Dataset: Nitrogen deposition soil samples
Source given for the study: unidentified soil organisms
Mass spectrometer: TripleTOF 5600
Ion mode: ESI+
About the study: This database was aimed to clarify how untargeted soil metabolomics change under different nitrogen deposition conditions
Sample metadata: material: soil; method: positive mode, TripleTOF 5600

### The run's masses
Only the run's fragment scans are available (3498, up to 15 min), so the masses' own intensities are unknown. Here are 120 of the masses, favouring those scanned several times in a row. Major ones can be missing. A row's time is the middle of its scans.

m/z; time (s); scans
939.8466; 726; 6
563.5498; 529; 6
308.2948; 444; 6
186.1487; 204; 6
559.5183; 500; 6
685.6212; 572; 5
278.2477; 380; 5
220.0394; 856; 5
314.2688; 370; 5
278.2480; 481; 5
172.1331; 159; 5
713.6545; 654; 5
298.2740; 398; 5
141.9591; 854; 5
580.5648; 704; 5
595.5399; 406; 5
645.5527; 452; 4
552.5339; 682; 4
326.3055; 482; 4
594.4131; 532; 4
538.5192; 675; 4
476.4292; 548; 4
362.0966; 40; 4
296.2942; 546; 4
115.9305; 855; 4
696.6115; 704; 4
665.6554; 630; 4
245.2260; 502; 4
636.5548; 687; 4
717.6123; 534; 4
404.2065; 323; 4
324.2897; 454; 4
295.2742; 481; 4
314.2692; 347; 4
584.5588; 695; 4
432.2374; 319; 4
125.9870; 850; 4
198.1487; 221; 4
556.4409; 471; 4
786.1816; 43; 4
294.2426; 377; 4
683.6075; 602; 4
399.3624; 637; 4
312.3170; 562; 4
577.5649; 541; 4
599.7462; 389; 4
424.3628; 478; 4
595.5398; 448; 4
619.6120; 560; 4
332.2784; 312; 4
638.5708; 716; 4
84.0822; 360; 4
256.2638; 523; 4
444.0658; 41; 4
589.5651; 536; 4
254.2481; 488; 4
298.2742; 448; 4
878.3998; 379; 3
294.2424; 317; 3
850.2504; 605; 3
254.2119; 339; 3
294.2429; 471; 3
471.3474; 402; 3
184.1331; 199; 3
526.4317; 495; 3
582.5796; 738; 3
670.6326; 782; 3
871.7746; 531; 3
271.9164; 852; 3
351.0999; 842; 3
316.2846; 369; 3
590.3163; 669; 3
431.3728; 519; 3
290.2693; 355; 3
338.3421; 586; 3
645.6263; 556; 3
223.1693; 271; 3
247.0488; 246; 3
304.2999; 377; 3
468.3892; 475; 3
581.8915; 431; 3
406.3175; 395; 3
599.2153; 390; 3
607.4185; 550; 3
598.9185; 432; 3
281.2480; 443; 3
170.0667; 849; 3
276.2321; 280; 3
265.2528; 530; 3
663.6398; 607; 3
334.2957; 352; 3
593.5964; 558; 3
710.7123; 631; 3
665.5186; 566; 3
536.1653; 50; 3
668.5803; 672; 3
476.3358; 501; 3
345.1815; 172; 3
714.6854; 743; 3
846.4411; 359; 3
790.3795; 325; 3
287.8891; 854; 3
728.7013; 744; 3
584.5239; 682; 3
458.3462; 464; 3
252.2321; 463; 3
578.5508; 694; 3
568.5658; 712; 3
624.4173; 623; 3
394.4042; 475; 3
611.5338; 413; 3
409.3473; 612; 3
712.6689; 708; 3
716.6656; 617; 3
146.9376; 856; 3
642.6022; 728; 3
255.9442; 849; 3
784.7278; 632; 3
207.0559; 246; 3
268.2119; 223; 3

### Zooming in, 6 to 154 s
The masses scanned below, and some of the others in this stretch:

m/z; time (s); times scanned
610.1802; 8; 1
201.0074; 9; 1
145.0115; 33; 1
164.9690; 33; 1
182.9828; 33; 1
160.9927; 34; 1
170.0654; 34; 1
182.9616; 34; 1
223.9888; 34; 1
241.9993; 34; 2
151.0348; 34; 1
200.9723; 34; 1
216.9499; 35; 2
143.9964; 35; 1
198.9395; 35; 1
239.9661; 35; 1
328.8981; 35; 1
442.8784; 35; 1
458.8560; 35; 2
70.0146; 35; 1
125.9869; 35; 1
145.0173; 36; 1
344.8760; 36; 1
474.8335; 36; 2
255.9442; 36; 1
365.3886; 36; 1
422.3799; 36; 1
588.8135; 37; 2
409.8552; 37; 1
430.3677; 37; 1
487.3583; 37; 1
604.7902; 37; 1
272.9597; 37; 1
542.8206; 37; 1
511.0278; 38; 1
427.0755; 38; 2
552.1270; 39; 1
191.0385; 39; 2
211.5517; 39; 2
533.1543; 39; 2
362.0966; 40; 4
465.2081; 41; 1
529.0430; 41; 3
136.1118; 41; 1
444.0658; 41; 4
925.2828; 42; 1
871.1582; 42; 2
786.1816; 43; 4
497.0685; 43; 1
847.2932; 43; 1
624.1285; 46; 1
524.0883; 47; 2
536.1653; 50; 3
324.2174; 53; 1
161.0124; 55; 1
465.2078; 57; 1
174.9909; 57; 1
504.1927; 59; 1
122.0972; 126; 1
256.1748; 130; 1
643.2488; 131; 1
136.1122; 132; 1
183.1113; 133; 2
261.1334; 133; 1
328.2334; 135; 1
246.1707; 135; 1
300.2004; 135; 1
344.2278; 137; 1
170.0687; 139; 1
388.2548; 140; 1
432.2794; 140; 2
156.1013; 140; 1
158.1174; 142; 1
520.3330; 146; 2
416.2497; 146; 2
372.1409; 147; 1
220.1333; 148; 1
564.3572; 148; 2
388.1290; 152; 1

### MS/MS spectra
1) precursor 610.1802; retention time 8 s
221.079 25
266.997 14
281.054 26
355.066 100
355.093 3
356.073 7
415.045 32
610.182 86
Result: Reads as siloxane background ion.

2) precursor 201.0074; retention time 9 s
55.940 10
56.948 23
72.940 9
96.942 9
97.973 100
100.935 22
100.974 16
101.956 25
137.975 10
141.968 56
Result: Reads as inorganic or metal-containing ion.

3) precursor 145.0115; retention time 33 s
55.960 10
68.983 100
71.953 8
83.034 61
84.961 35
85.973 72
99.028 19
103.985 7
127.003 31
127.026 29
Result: Reads as inorganic or metal-containing ion.

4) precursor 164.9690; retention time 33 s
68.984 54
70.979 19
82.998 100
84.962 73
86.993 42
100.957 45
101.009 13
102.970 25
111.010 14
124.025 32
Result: Reads as inorganic or metal-containing ion.

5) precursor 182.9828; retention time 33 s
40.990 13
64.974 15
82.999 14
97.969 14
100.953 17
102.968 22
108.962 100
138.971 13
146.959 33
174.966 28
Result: Reads as inorganic or metal-containing ion.

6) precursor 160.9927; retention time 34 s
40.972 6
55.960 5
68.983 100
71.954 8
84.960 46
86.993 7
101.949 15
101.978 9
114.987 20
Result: Reads as inorganic or metal-containing ion.

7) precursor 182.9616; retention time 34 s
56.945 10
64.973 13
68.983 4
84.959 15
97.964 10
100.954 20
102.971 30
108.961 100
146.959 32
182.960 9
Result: Reads as inorganic or metal-containing ion. This scan alone may not settle the call.

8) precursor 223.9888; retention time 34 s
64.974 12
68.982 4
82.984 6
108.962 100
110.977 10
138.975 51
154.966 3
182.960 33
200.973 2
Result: Reads as inorganic or metal-containing ion.

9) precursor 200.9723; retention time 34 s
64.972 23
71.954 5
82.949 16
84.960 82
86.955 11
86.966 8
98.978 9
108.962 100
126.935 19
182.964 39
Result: Reads as inorganic or metal-containing ion. This scan alone may not settle the call.

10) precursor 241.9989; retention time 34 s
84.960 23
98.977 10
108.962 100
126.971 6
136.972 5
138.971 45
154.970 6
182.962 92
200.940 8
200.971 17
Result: Reads as inorganic or metal-containing ion.

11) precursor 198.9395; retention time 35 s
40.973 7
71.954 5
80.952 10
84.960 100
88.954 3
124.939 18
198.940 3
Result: Reads as inorganic or metal-containing ion.

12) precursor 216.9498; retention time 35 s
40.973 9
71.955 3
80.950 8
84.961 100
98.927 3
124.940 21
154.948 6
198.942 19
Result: Reads as inorganic or metal-containing ion.

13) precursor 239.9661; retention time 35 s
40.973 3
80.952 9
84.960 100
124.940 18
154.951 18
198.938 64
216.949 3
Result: Reads as inorganic or metal-containing ion.

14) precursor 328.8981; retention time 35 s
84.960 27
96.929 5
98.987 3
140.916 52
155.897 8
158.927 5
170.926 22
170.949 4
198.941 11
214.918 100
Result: Reads as inorganic or metal-containing ion.

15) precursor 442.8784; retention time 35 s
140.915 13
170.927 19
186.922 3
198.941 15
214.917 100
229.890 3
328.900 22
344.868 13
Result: Reads as inorganic or metal-containing ion.

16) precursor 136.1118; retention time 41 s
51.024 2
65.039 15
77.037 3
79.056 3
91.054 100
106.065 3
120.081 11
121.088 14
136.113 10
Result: The ion is C9H14N+. Likely class: Benzene and substituted derivatives.
Annotated peaks:
  65.039 = C5H5+ (loss of C4H9N)
  91.054 = C7H7+ (loss of C2H7N)
  120.081 = C8H10N+ (loss of CH4)
  136.113 = C9H14N+ (precursor)

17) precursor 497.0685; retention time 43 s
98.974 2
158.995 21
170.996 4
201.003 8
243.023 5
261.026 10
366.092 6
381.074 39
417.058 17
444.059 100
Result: Candidate ion formulas, none certain: C20H21N2O9S2+ 0.15.

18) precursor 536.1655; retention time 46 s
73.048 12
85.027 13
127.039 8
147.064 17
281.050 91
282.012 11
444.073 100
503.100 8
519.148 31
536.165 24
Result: Reads as siloxane background ion. This scan alone may not settle the call.

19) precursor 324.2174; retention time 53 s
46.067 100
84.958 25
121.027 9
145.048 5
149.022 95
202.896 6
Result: The ion is C18H30NO4+. Some main peaks are unassigned, so the spectrum may be mixed.

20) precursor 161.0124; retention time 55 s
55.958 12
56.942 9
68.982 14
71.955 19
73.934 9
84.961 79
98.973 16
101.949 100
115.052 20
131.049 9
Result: Reads as inorganic or metal-containing ion.

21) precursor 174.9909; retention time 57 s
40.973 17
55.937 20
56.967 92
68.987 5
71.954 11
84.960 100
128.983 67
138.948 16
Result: Reads as inorganic or metal-containing ion.

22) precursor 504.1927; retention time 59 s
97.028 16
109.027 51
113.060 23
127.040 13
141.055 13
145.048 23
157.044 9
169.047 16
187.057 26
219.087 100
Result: Ion C18H34NO15+, likely [M+NH4]+ of C18H30O15; structure open.
Annotated peaks:
  97.028 = C5H5O2+
  109.027 = C6H5O2+
  113.060 = C6H9O2+
  127.040 = C6H7O3+
  141.055 = C7H9O3+
  145.048 = C6H9O4+
  219.087 = C9H15O6+

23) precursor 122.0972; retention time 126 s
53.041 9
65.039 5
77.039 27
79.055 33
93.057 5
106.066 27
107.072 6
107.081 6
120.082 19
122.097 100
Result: Ion C8H12N+, likely [M+H]+ of C8H11N; structure open. Likely class: Pyridines and derivatives.
Ranked candidates for C8H11N [M+H]+:
  0.15 2,4,6-Trimethylpyridine, Cc1cc(C)nc(C)c1
  0.06 2,3,6-trimethylpyridine, Cc1ccc(C)c(C)n1
  0.04 2,3,5-Trimethylpyridine, Cc1cnc(C)c(C)c1
  0.75 something else
Annotated peaks:
  65.039 = C5H5+ (loss of C3H7N)
  77.039 = C6H5+ (loss of C2H7N)
  79.055 = C6H7+ (loss of C2H5N)
  106.066 = C7H8N+ (loss of CH4)
  122.097 = C8H12N+ (precursor)

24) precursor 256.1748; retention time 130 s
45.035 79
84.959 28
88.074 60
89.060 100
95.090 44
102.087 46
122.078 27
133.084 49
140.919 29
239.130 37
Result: The ion is C10H26NO6+. This ion alone may not settle the call.

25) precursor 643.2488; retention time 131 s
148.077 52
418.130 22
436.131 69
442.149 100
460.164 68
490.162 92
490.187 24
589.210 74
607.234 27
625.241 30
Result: Mass differences fit H2O to 625.241. Candidate ion formulas, none certain: C32H39N2O12+ 0.61. The first would be C32H38N2O12 as [M+H]+. If C32H39N2O12+: fragments: 625.241 C32H37N2O11+, 607.234 C32H35N2O10+, 442.149 C23H24NO8+, 418.130 C24H20NO6+, 148.077 C9H10NO+.

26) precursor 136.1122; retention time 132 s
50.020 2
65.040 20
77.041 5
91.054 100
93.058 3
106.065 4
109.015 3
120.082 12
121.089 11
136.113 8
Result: The ion is C9H14N+. Likely class: Benzene and substituted derivatives.
Annotated peaks:
  91.054 = C7H7+ (loss of C2H7N)
  120.082 = C8H10N+ (loss of CH4)
  136.113 = C9H14N+ (precursor)

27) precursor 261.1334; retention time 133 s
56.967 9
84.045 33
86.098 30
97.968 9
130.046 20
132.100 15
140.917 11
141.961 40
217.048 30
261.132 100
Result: By mass alone: 84.045 C4H6NO+.

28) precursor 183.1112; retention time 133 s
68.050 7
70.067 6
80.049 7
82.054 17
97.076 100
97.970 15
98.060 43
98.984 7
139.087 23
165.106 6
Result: The ion is C9H15N2O2+.
Annotated peaks:
  68.050 = C4H6N+
  80.049 = C5H6N+
  97.076 = C5H9N2+ (loss of C4H6O2)
  98.060 = C5H8NO+ (loss of C4H7NO)
  139.087 = C7H11N2O+ (loss of C2H4O)

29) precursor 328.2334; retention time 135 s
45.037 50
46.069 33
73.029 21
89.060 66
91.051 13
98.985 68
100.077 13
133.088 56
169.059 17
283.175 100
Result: Best ion formula, uncertain: C14H34NO7+.
Annotated peaks:
  73.029 = C3H5O2+
  89.060 = C4H9O2+
  283.175 = C12H27O7+ (loss of C2H7N)

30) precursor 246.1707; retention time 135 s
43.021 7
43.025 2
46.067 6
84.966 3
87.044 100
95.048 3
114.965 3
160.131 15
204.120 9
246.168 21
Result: By mass alone: 87.044 C4H7O2+. Candidate ion formulas, none certain: C12H24NO4+ 0.36.

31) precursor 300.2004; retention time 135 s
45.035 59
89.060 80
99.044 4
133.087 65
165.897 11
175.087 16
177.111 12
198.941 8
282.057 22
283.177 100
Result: [M+NH4]+ of C12H26O7, probably Hexaethylene glycol, OCCOCCOCCOCCOCCOCCO.
Ranked candidates for C12H26O7 [M+NH4]+:
  0.86 Hexaethylene glycol, OCCOCCOCCOCCOCCOCCO
  0.14 something else
Annotated peaks:
  89.060 = C4H9O2+ (piece *CCOCCO)
  99.044 = C5H7O2+
  133.087 = C6H13O3+ (piece *CCOCCOCCO)
  283.177 = C12H27O7+ (loss of NH3)

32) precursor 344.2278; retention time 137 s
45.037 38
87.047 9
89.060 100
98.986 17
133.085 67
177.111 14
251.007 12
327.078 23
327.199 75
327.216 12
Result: Tentatively heptaethylene glycol, OCCOCCOCCOCCOCCOCCOCCO (C14H30O8, [M+NH4]+). This scan alone may not settle the call.
Ranked candidates for C14H30O8 [M+NH4]+:
  0.64 heptaethylene glycol, OCCOCCOCCOCCOCCOCCOCCO
  0.36 something else
Annotated peaks:
  89.060 = C4H9O2+
  133.085 = C6H13O3+
  177.111 = C8H17O4+
  327.199 = C14H31O8+ (loss of NH3)

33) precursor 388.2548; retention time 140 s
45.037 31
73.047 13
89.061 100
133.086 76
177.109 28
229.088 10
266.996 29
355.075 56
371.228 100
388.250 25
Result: [M+NH4]+ of C16H34O9, probably Octaethylene glycol, OCCOCCOCCOCCOCCOCCOCCOCCO. This scan alone may not settle the call.
Ranked candidates for C16H34O9 [M+NH4]+:
  0.75 Octaethylene glycol, OCCOCCOCCOCCOCCOCCOCCOCCO
  0.25 something else
Annotated peaks:
  89.061 = C4H9O2+ (piece *CCOCCO)
  133.086 = C6H13O3+ (piece *CCOCCOCCO)
  371.228 = C16H35O9+ (loss of NH3)
  388.250 = C16H38NO9+ (precursor)

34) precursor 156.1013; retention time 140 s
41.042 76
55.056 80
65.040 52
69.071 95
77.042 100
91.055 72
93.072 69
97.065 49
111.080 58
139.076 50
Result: Ion C8H14NO2+, likely [M+H]+ of C8H13NO2; structure open. Some main peaks are unassigned, so the spectrum may be mixed.

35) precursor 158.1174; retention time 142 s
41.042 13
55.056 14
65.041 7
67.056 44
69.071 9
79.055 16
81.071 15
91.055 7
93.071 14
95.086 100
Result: The ion is C8H16NO2+. Likely class: Oxanes.
Annotated peaks:
  79.055 = C6H7+
  81.071 = C6H9+ (loss of C2H7NO2)
  91.055 = C7H7+
  93.071 = C7H9+
  95.086 = C7H11+ (loss of CH5NO2)

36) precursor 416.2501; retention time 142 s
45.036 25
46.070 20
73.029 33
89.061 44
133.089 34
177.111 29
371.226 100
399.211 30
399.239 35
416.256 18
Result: The ion is C17H38NO10+.
Annotated peaks:
  73.029 = C3H5O2+
  89.061 = C4H9O2+
  177.111 = C8H17O4+
  371.226 = C16H35O9+ (loss of CH3NO)

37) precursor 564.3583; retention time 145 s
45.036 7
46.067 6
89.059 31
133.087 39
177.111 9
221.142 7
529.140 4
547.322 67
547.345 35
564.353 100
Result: Best ion formula, uncertain: C24H54NO13+.

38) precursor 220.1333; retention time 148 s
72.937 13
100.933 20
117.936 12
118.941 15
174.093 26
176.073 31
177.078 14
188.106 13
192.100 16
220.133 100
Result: Ion C13H18NO2+, likely [M+H]+ of C13H17NO2; structure open.

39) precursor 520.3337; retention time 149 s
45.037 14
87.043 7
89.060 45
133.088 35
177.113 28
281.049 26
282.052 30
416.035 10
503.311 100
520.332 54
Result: The ion is C22H50NO12+.

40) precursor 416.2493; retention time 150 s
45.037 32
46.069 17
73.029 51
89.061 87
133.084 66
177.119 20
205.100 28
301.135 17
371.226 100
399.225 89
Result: Ion C17H38NO10+, likely [M+NH4]+ of C17H34O10; structure open.
Ranked candidates for C17H34O10 [M+NH4]+:
  0.20 O=COCCOCCOCCOCCOCCOCCOCCOCCO (in silico)
  0.04 O=C(O)CCOCCOCCOCCOCCOCCOCCOCCO
  0.76 something else
Annotated peaks:
  73.029 = C3H5O2+
  89.061 = C4H9O2+
  133.084 = C6H13O3+
  205.100 = C16H13+
  371.226 = C16H35O9+ (loss of CH3NO)
  399.225 = C17H35O10+ (loss of NH3)

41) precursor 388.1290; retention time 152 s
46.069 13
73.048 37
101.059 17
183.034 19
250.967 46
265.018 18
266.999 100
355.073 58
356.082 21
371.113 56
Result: Reads as siloxane background ion.

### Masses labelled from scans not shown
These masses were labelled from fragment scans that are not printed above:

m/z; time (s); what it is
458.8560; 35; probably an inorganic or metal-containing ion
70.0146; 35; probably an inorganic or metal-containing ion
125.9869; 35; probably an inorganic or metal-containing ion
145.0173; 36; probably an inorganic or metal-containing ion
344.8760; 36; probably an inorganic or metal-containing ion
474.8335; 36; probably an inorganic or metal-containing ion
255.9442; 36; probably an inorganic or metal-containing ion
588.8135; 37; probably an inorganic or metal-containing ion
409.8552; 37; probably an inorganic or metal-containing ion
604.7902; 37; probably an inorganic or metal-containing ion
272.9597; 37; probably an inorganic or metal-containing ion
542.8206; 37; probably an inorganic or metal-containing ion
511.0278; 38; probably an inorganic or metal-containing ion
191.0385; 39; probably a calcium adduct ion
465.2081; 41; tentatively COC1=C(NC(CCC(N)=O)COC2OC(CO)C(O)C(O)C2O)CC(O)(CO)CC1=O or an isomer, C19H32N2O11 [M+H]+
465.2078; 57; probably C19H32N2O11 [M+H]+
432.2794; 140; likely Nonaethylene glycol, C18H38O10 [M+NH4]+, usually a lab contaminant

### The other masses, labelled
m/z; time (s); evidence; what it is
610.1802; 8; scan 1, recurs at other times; probably a siloxane background ion (perhaps background, or a peak's tail)
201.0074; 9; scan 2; probably an inorganic or metal-containing ion
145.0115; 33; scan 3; probably an inorganic or metal-containing ion
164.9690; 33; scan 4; probably an inorganic or metal-containing ion
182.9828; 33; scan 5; probably an inorganic or metal-containing ion
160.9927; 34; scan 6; probably an inorganic or metal-containing ion
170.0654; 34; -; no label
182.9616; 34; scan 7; probably an inorganic or metal-containing ion
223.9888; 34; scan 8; probably an inorganic or metal-containing ion
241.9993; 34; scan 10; probably an inorganic or metal-containing ion
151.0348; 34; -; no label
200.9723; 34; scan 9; probably an inorganic or metal-containing ion
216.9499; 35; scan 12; probably an inorganic or metal-containing ion
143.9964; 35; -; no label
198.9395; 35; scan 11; probably an inorganic or metal-containing ion
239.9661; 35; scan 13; probably an inorganic or metal-containing ion
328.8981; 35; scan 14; probably an inorganic or metal-containing ion
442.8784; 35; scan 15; probably an inorganic or metal-containing ion
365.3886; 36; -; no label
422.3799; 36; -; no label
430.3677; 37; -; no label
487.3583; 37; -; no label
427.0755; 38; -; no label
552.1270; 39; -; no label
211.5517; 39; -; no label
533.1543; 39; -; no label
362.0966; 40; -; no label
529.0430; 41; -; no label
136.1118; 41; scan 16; C9H14N+
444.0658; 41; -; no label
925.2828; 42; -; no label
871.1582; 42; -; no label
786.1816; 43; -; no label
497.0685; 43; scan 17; no label
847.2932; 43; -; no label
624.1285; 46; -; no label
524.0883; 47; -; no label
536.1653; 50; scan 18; probably a siloxane background ion
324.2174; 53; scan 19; probably C18H30NO4+ (the spectrum may be mixed)
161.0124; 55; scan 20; probably an inorganic or metal-containing ion
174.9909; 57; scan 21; probably an inorganic or metal-containing ion
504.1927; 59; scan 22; probably C18H30O15 [M+NH4]+
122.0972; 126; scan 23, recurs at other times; probably C8H11N [M+H]+ (perhaps background, or a peak's tail)
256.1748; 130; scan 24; probably C10H26NO6+
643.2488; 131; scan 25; no label
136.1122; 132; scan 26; C9H14N+
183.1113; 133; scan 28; C9H15N2O2+
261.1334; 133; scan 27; no label
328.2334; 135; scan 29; tentatively C14H34NO7+
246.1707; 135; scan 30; no label
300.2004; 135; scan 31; likely Hexaethylene glycol, C12H26O7 [M+NH4]+, usually a lab contaminant
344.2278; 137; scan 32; tentatively heptaethylene glycol, C14H30O8 [M+NH4]+, usually a lab contaminant
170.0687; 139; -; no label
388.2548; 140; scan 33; likely Octaethylene glycol, C16H34O9 [M+NH4]+, usually a lab contaminant
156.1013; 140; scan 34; probably C8H13NO2 [M+H]+ (the spectrum may be mixed)
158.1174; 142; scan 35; C8H16NO2+
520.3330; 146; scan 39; probably C22H50NO12+
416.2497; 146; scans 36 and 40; probably C17H34O10 [M+NH4]+
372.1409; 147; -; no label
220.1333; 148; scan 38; probably C13H17NO2 [M+H]+
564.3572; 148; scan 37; tentatively C24H54NO13+
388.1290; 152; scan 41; probably a siloxane background ion